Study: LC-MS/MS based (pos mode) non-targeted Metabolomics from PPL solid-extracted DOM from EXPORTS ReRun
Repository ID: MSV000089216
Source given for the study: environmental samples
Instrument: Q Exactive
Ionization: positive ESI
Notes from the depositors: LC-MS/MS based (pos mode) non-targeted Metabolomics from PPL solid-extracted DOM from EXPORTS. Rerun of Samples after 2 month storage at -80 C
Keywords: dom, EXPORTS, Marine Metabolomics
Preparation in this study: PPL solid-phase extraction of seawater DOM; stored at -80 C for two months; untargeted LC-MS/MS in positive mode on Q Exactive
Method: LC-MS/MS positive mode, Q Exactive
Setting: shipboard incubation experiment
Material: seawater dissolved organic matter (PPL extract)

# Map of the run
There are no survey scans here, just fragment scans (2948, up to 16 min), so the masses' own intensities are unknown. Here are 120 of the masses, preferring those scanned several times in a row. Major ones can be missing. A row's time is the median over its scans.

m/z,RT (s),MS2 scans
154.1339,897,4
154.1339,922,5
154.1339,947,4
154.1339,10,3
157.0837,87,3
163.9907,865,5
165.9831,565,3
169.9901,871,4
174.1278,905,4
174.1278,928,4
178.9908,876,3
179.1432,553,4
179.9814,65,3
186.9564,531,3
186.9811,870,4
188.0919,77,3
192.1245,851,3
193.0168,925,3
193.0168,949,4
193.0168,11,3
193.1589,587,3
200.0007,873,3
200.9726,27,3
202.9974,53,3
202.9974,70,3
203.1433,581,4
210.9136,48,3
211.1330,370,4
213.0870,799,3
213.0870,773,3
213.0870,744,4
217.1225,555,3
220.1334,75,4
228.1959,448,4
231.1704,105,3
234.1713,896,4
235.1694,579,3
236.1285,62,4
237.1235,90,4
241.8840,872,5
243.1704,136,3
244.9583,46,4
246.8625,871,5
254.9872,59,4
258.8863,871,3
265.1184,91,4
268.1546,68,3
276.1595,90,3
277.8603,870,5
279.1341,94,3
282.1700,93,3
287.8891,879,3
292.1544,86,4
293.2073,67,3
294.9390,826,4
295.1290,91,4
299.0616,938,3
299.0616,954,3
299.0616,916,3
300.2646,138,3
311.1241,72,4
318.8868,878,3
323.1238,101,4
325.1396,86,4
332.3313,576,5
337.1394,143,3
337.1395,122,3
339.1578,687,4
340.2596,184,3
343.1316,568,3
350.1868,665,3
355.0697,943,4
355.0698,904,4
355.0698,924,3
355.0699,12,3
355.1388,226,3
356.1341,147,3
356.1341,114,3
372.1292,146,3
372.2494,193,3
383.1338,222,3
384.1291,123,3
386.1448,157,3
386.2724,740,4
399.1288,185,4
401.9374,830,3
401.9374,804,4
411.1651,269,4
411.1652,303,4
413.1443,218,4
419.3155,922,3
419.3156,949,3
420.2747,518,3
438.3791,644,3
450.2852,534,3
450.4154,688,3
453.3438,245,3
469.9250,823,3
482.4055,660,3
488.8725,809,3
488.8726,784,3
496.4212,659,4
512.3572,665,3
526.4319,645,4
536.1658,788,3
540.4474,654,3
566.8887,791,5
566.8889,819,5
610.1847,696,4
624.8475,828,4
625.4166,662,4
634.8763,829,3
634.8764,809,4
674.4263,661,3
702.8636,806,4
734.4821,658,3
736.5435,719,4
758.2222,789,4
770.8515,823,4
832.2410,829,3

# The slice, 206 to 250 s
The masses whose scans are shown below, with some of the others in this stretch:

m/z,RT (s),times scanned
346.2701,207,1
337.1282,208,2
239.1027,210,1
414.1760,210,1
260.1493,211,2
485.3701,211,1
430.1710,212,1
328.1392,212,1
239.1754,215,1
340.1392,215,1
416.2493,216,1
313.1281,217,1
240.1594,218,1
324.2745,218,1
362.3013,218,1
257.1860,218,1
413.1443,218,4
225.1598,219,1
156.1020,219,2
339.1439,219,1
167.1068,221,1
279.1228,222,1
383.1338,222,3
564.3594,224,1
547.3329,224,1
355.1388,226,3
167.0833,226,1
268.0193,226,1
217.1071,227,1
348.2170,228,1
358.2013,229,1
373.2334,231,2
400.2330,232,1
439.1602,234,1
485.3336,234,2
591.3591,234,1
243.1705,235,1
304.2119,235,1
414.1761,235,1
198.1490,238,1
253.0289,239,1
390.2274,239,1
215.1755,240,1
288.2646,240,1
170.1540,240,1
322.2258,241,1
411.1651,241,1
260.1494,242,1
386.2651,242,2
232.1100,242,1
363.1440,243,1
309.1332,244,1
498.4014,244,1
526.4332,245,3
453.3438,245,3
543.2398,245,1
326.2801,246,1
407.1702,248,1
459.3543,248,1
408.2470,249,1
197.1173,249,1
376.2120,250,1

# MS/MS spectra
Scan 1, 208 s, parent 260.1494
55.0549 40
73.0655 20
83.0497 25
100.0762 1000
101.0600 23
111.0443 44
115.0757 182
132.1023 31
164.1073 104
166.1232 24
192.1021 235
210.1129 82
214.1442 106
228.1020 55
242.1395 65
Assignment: Likely formula C12H21NO5 ([M+H]+, ion C12H22NO5+). (p = 0.99).
Candidates for C12H21NO5 [M+H]+, with the chance of each: O=C(O)CCCCCC(=O)NCCCCC(=O)O (in silico): 11% | 6-(5-carboxypentylamino)-6-oxohexanoic acid, O=C(O)CCCCCNC(=O)CCCCC(=O)O: 4% | CC(C)C(NC(=O)CCCCCC(=O)O)C(=O)O (in silico): 3% | other: 82%
Peak formulas, by exact mass: 242.1395: C12H20NO4+ | 214.1442: C11H20NO3+ | 210.1129: C11H16NO3+ | 192.1021: C11H14NO2+ | 164.1073: C10H14NO+ | 115.0757: C6H11O2+ | 111.0443: C6H7O2+ | 100.0762: C5H10NO+

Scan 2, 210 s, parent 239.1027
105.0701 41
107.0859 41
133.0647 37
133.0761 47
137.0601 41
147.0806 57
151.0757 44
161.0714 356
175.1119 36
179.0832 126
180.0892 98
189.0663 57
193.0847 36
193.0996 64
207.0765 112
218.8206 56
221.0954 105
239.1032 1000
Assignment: Likely formula C11H14N2O4 ([M+H]+, ion C11H15N2O4+). (p = 0.90).
Candidates for C11H14N2O4 [M+H]+, with the chance of each: 3-[5-(3-methoxy-3-oxopropyl)pyrazin-2-yl]propanoic acid, COC(=O)CCc1cnc(CCC(=O)O)cn1: 27% | other: 73%
Peak formulas, by exact mass: 239.1032: C11H15N2O4+ (precursor) | 207.0765: C10H11N2O3+ | 189.0663: C10H9N2O2+ | 180.0892: C9H12N2O2+• | 161.0714: C9H9N2O+ | 151.0757: C9H11O2+ | 147.0806: C10H11O+ | 137.0601: C8H9O2+ | 133.0761: C8H9N2+ | 133.0647: C9H9O+ | 107.0859: C8H11+ | 105.0701: C8H9+

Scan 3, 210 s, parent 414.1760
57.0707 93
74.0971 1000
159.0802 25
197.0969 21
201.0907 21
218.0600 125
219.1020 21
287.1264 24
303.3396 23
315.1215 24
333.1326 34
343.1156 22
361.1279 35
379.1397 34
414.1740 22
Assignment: Composition C19H28NO9+; not identified further. (p = 0.92).
Peak formulas, by exact mass: 414.1740: C19H28NO9+ (precursor) | 218.0600: C15H8NO+ | 57.0707: C4H9+

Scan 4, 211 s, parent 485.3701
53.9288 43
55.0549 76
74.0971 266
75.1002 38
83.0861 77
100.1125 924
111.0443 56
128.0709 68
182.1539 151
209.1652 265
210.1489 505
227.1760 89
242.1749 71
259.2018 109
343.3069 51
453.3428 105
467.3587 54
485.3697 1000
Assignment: Likely formula C25H48N4O5 ([M+H]+, ion C25H49N4O5+). (p = 0.99).
Peak formulas, by exact mass: 485.3697: C25H49N4O5+ (precursor) | 343.3069: C18H39N4O2+ | 259.2018: C13H27N2O3+ | 227.1760: C12H23N2O2+ | 210.1489: C12H20NO2+ | 209.1652: C12H21N2O+ | 182.1539: C11H20NO+ | 128.0709: C6H10NO2+ | 111.0443: C6H7O2+ | 100.1125: C6H14N+ | 83.0861: C6H11+ | 74.0971: C4H12N+ | 55.0549: C4H7+

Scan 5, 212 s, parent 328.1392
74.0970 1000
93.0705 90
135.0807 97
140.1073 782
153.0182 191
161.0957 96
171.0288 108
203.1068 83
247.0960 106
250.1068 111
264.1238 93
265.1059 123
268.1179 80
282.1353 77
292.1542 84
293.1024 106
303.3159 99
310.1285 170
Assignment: Composition C15H22NO7+; not identified further. (p = 0.98).
Peak formulas, by exact mass: 310.1285: C15H20NO6+ | 293.1024: C15H17O6+ | 282.1353: C14H20NO5+ | 268.1179: C13H18NO5+ | 264.1238: C14H18NO4+ | 203.1068: C13H15O2+ | 171.0288: C7H7O5+ | 161.0957: C11H13O+ | 153.0182: C7H5O4+ | 140.1073: C8H14NO+ | 135.0807: C9H11O+ | 93.0705: C7H9+ | 74.0970: C4H12N+

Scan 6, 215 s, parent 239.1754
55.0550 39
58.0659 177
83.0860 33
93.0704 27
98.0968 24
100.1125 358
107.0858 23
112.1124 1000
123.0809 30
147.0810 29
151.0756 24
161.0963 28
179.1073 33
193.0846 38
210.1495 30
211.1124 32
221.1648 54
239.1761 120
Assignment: Likely formula C13H22N2O2 ([M+H]+, ion C13H23N2O2+). (p = 0.84).
Peak formulas, by exact mass: 239.1761: C13H23N2O2+ (precursor) | 221.1648: C13H21N2O+ | 112.1124: C7H14N+ | 100.1125: C6H14N+ | 58.0659: C3H8N+

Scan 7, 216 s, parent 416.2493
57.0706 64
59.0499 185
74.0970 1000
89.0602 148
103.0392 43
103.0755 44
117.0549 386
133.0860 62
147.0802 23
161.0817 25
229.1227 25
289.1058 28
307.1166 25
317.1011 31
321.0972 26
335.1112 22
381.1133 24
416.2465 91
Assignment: Composition C17H38NO10+; not identified further. (p = 0.93). Class: Carboxylic acids and derivatives.
Peak formulas, by exact mass: 416.2465: C17H38NO10+ (precursor) | 133.0860: C6H13O3+ | 117.0549: C5H9O3+ | 103.0755: C5H11O2+ | 103.0392: C4H7O3+ | 89.0602: C4H9O2+ | 59.0499: C3H7O+ | 57.0706: C4H9+

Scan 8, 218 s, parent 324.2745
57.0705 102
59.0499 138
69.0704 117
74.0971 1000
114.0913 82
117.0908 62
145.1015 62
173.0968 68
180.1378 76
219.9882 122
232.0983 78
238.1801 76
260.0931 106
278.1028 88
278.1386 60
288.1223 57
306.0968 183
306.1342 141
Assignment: Best ion formula, uncertain: C16H38NO5+. (p = 0.57).
Peak formulas, by exact mass: 145.1015: C11H13+ | 117.0908: C6H13O2+ | 69.0704: C5H9+ | 59.0499: C3H7O+ | 57.0705: C4H9+

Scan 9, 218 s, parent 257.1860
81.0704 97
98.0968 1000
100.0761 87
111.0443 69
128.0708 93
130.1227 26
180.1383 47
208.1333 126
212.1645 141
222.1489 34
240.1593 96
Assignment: Likely formula C13H24N2O3 ([M+H]+, ion C13H25N2O3+). (p = 0.89).
Peak formulas, by exact mass: 240.1593: C13H22NO3+ | 212.1645: C12H22NO2+ | 208.1333: C12H18NO2+ | 180.1383: C11H18NO+ | 128.0708: C6H10NO2+ | 111.0443: C6H7O2+ | 100.0761: C5H10NO+ | 98.0968: C6H12N+ | 81.0704: C6H9+

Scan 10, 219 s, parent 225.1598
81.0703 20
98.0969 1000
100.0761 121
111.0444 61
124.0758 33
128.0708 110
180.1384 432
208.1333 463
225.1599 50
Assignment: Composition C12H21N2O2+; not identified further. (p = 0.99).
Peak formulas, by exact mass: 225.1599: C12H21N2O2+ (precursor) | 208.1333: C12H18NO2+ | 180.1384: C11H18NO+ | 128.0708: C6H10NO2+ | 111.0444: C6H7O2+ | 100.0761: C5H10NO+ | 98.0969: C6H12N+

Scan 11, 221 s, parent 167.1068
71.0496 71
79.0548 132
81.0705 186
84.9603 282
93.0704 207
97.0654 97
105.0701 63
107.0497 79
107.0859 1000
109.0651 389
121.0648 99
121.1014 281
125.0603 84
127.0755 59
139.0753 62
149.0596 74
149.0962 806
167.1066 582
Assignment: Composition C10H15O2+; not identified further. (p = 1.00).
Peak formulas, by exact mass: 167.1066: C10H15O2+ (precursor) | 149.0962: C10H13O+ | 139.0753: C8H11O2+ | 127.0755: C7H11O2+ | 125.0603: C7H9O2+ | 121.1014: C9H13+ | 121.0648: C8H9O+ | 109.0651: C7H9O+ | 107.0859: C8H11+ | 107.0497: C7H7O+ | 105.0701: C8H9+ | 97.0654: C6H9O+ | 93.0704: C7H9+ | 81.0705: C6H9+ | 79.0548: C6H7+ | 71.0496: C4H7O+

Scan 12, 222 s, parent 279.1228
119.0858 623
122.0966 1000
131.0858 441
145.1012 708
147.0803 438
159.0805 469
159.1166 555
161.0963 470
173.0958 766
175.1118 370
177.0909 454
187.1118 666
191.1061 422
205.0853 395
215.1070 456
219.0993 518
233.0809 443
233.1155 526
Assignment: Composition C15H19O5+; not identified further. (p = 1.00).
Peak formulas, by exact mass: 233.0809: C13H13O4+ | 215.1070: C14H15O2+ | 187.1118: C13H15O+ | 177.0909: C11H13O2+ | 175.1118: C12H15O+ | 173.0958: C12H13O+ | 161.0963: C11H13O+ | 159.1166: C12H15+ | 159.0805: C11H11O+ | 147.0803: C10H11O+ | 145.1012: C11H13+ | 131.0858: C10H11+ | 119.0858: C9H11+

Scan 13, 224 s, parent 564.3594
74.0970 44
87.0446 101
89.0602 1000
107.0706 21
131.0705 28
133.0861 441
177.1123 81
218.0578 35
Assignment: Level 3: C24H50O13 | [M+NH4]+ | dodecaethylene glycol or isomer | O(CCOCCOCCOCCOCCOCCO)CCOCCOCCOCCOCCOCCO.
Peak formulas, by exact mass: 177.1123: C8H17O4+ | 133.0861: C6H13O3+ | 131.0705: C6H11O3+ | 89.0602: C4H9O2+ | 87.0446: C4H7O2+

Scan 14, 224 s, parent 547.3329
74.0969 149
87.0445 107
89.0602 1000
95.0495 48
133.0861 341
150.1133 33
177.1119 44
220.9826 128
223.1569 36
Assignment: Comes out with scan 13, and the two masses fit one molecule, C24H50O13, as [M+NH4]+ there and [M+H]+ here. Likely dodecaethylene glycol, OCCOCCOCCOCCOCCOCCOCCOCCOCCOCCOCCOCCO (C24H50O13, [M+H]+). (p = 0.82). Class: Organooxygen compounds.
Candidates for C24H50O13 [M+H]+, with the chance of each: dodecaethylene glycol, OCCOCCOCCOCCOCCOCCOCCOCCOCCOCCOCCOCCO: 82% | other: 18%
Peak formulas, by exact mass: 177.1119: C8H17O4+ (*CCOCCOCCOCCO) | 133.0861: C6H13O3+ (*CCOCCOCCO) | 95.0495: C6H7O+ | 89.0602: C4H9O2+ (*CCOCCO) | 87.0445: C4H7O2+

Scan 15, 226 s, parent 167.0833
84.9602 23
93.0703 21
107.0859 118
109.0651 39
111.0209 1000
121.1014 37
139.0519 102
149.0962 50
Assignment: Best ion formula, uncertain: C6H16O3P+. (p = 0.61).
Peak formulas, by exact mass: 139.0519: C4H12O3P+ | 111.0209: C2H8O3P+

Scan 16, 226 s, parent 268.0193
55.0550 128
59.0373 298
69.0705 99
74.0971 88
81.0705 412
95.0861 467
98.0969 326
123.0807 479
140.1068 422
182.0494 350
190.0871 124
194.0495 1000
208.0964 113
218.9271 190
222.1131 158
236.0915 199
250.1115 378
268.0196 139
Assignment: Formula candidates: C12H11ClNO2S+, score 0.78. Top candidate: [M+H]+ of C12H10ClNO2S. Under C12H11ClNO2S+: peaks explained: 81.0705 C6H9+, 55.0550 C4H7+. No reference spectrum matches.

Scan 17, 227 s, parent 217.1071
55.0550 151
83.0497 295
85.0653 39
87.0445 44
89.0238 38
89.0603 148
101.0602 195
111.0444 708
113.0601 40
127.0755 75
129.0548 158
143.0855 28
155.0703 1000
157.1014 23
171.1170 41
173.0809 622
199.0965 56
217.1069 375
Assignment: Likely formula C10H16O5 ([M+H]+, ion C10H17O5+). (p = 0.88).
Peak formulas, by exact mass: 217.1069: C10H17O5+ (precursor) | 199.0965: C10H15O4+ | 173.0809: C8H13O4+ | 155.0703: C8H11O3+ | 129.0548: C6H9O3+ | 127.0755: C7H11O2+ | 113.0601: C6H9O2+ | 111.0444: C6H7O2+ | 101.0602: C5H9O2+ | 89.0603: C4H9O2+ | 87.0445: C4H7O2+ | 83.0497: C5H7O+ | 55.0550: C4H7+

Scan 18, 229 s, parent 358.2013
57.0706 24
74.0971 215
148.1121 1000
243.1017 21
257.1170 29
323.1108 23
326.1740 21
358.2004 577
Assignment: Best ion formula, uncertain: C21H28NO4+. (p = 0.87).
Peak formulas, by exact mass: 358.2004: C21H28NO4+ (precursor) | 148.1121: C10H14N+ | 74.0971: C4H12N+

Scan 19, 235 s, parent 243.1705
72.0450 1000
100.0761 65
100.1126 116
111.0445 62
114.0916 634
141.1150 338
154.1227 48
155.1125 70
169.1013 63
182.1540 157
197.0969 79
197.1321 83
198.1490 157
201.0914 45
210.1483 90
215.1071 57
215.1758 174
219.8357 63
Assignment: Best ion formula, uncertain: C12H23N2O3+. (p = 0.85).
Peak formulas, by exact mass: 215.1758: C11H23N2O2+ | 198.1490: C11H20NO2+ | 182.1540: C11H20NO+ | 154.1227: C9H16NO+ | 114.0916: C6H12NO+ | 111.0445: C6H7O2+ | 100.1126: C6H14N+ | 100.0761: C5H10NO+ | 72.0450: C3H6NO+

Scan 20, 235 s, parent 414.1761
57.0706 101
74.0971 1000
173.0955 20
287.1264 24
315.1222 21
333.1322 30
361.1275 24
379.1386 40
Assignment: Composition C19H28NO9+; not identified further. (p = 0.92).
Peak formulas, by exact mass: 57.0706: C4H9+

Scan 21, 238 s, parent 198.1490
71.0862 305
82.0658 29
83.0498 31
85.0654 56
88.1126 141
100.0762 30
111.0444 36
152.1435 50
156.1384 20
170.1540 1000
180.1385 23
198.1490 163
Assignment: Composition C11H20NO2+; not identified further. (p = 1.00).
Peak formulas, by exact mass: 198.1490: C11H20NO2+ (precursor) | 170.1540: C10H20NO+ | 152.1435: C10H18N+ | 88.1126: C5H14N+ | 85.0654: C5H9O+ | 71.0862: C5H11+

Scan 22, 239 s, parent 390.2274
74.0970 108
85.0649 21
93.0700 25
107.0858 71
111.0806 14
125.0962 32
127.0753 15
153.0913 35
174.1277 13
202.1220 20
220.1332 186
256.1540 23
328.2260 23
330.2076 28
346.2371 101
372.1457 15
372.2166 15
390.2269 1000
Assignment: Composition C22H32NO5+; not identified further. (p = 0.98).
Peak formulas, by exact mass: 390.2269: C22H32NO5+ (precursor) | 330.2076: C20H28NO3+ | 220.1332: C13H18NO2+ | 174.1277: C12H16N+ | 153.0913: C9H13O2+ | 127.0753: C7H11O2+ | 125.0962: C8H13O+ | 111.0806: C7H11O+ | 107.0858: C8H11+ | 93.0700: C7H9+ | 85.0649: C5H9O+ | 74.0970: C4H12N+

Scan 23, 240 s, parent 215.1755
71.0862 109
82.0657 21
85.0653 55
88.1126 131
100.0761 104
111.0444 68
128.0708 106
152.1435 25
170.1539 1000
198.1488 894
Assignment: Likely formula C11H22N2O2 ([M+H]+, ion C11H23N2O2+). (p = 0.98).
Candidates for C11H22N2O2 [M+H]+, with the chance of each: N'-pentylhexanediamide, CCCCCNC(=O)CCCCC(N)=O: 38% | CCC(C)CNC(=O)CCCCC(N)=O (in silico): 7% | N'-(3-methylbutyl)hexanediamide, CC(C)CCNC(=O)CCCCC(N)=O: 4% | other: 51%
Peak formulas, by exact mass: 198.1488: C11H20NO2+ | 170.1539: C10H20NO+ | 128.0708: C6H10NO2+ | 111.0444: C6H7O2+ | 100.0761: C5H10NO+ | 88.1126: C5H14N+ | 85.0653: C5H9O+ | 71.0862: C5H11+

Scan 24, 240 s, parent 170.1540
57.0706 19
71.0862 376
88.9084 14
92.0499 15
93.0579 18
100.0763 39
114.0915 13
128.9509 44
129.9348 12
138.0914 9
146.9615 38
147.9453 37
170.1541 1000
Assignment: Composition C10H20NO+; not identified further. May be an in-source fragment. (p = 1.00).
Peak formulas, by exact mass: 170.1541: C10H20NO+ (precursor) | 100.0763: C5H10NO+ | 71.0862: C5H11+ | 57.0706: C4H9+

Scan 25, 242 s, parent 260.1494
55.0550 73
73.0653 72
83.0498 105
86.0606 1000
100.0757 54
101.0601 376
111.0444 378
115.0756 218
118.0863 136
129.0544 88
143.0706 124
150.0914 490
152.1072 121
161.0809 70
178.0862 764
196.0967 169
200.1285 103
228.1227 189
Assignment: Likely formula C12H21NO5 ([M+H]+, ion C12H22NO5+). (p = 0.99).
Peak formulas, by exact mass: 200.1285: C10H18NO3+ | 196.0967: C10H14NO3+ | 178.0862: C10H12NO2+ | 161.0809: C7H13O4+ | 152.1072: C9H14NO+ | 150.0914: C9H12NO+ | 143.0706: C7H11O3+ | 129.0544: C6H9O3+ | 118.0863: C5H12NO2+ | 115.0756: C6H11O2+ | 111.0444: C6H7O2+ | 101.0601: C5H9O2+ | 100.0757: C5H10NO+ | 86.0606: C4H8NO+ | 83.0498: C5H7O+ | 73.0653: C4H9O+ | 55.0550: C4H7+

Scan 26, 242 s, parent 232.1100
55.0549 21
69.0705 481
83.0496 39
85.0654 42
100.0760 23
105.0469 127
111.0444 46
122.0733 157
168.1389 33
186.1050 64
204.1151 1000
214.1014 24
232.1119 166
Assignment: Composition C11H19ClNO2+; not identified further. (p = 0.99).
Peak formulas, by exact mass: 232.1119: C11H19ClNO2+ (precursor) | 204.1151: C10H19ClNO+ | 186.1050: C10H17ClN+ | 122.0733: C5H13ClN+ | 111.0444: C6H7O2+ | 105.0469: C5H10Cl+ | 85.0654: C5H9O+ | 69.0705: C5H9+

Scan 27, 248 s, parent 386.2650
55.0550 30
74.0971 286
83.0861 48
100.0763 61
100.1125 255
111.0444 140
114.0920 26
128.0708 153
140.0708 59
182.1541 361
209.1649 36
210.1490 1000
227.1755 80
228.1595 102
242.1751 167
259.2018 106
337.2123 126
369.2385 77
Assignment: Composition C19H36N3O5+; not identified further. (p = 1.00).
Peak formulas, by exact mass: 369.2385: C19H33N2O5+ | 337.2123: C18H29N2O4+ | 259.2018: C13H27N2O3+ | 242.1751: C13H24NO3+ | 228.1595: C12H22NO3+ | 227.1755: C12H23N2O2+ | 210.1490: C12H20NO2+ | 182.1541: C11H20NO+ | 140.0708: C7H10NO2+ | 128.0708: C6H10NO2+ | 111.0444: C6H7O2+ | 100.1125: C6H14N+ | 100.0763: C5H10NO+ | 83.0861: C6H11+ | 74.0971: C4H12N+

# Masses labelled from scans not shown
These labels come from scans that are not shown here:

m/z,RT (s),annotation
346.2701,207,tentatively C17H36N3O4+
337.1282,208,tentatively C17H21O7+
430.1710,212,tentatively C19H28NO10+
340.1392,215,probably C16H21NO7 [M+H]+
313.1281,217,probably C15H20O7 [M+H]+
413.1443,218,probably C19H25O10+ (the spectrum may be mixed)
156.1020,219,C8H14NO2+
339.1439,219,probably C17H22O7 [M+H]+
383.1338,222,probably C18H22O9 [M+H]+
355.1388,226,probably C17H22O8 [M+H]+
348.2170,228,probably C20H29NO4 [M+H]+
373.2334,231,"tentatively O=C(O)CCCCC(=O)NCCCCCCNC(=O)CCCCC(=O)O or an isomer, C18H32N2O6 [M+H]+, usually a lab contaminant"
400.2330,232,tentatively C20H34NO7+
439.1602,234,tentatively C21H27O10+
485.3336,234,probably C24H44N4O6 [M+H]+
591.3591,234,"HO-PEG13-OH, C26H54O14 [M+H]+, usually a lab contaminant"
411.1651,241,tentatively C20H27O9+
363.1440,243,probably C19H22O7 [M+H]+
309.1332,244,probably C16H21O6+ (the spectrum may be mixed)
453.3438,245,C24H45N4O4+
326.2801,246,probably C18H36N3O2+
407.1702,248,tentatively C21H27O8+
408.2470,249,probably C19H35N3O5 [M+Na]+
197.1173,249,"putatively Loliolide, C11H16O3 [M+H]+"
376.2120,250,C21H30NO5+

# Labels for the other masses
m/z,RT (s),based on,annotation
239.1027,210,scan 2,probably C11H14N2O4 [M+H]+
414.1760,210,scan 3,C19H28NO9+
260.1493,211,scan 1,probably C12H21NO5 [M+H]+
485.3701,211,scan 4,probably C25H48N4O5 [M+H]+
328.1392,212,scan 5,C15H22NO7+
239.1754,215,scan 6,probably C13H22N2O2 [M+H]+
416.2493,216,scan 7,C17H38NO10+
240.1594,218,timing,probably [M+H-NH3]+ of the molecule that gives 257.1860 (C13H24N2O3)
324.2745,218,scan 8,tentatively C16H38NO5+
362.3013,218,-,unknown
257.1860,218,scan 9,probably C13H24N2O3 [M+H]+
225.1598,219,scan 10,C12H21N2O2+
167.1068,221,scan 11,C10H15O2+
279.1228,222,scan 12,C15H19O5+
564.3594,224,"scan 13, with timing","probably [M+NH4]+ of the molecule that gives 547.3329 (likely dodecaethylene glycol), usually a lab contaminant"
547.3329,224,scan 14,"likely dodecaethylene glycol, C24H50O13 [M+H]+, usually a lab contaminant"
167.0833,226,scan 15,tentatively C6H16O3P+
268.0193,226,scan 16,unknown
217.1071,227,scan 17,probably C10H16O5 [M+H]+
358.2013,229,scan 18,tentatively C21H28NO4+
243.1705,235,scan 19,tentatively C12H23N2O3+
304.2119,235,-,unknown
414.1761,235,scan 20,C19H28NO9+
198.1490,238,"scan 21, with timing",probably [M+H-NH3]+ of the molecule that gives 215.1755 (C11H22N2O2)
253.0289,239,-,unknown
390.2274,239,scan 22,C22H32NO5+
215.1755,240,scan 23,probably C11H22N2O2 [M+H]+
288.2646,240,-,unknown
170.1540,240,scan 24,C10H20NO+
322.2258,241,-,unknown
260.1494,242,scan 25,probably C12H21NO5 [M+H]+
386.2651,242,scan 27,C19H36N3O5+
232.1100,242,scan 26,C11H19ClNO2+
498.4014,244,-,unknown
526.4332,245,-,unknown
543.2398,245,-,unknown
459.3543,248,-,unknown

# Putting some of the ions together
- At 218 s, 2 masses probably come from one molecule, C13H24N2O3: 257.1860 [M+H]+ and 240.1594 [M+H-NH3]+.
- At 224 s, 2 masses probably come from one molecule, likely dodecaethylene glycol (C24H50O13), usually a lab contaminant: 547.3329 [M+H]+ and 564.3594 [M+NH4]+.
- At 240 s, 2 masses probably come from one molecule, C11H22N2O2: 215.1755 [M+H]+ and 198.1490 [M+H-NH3]+.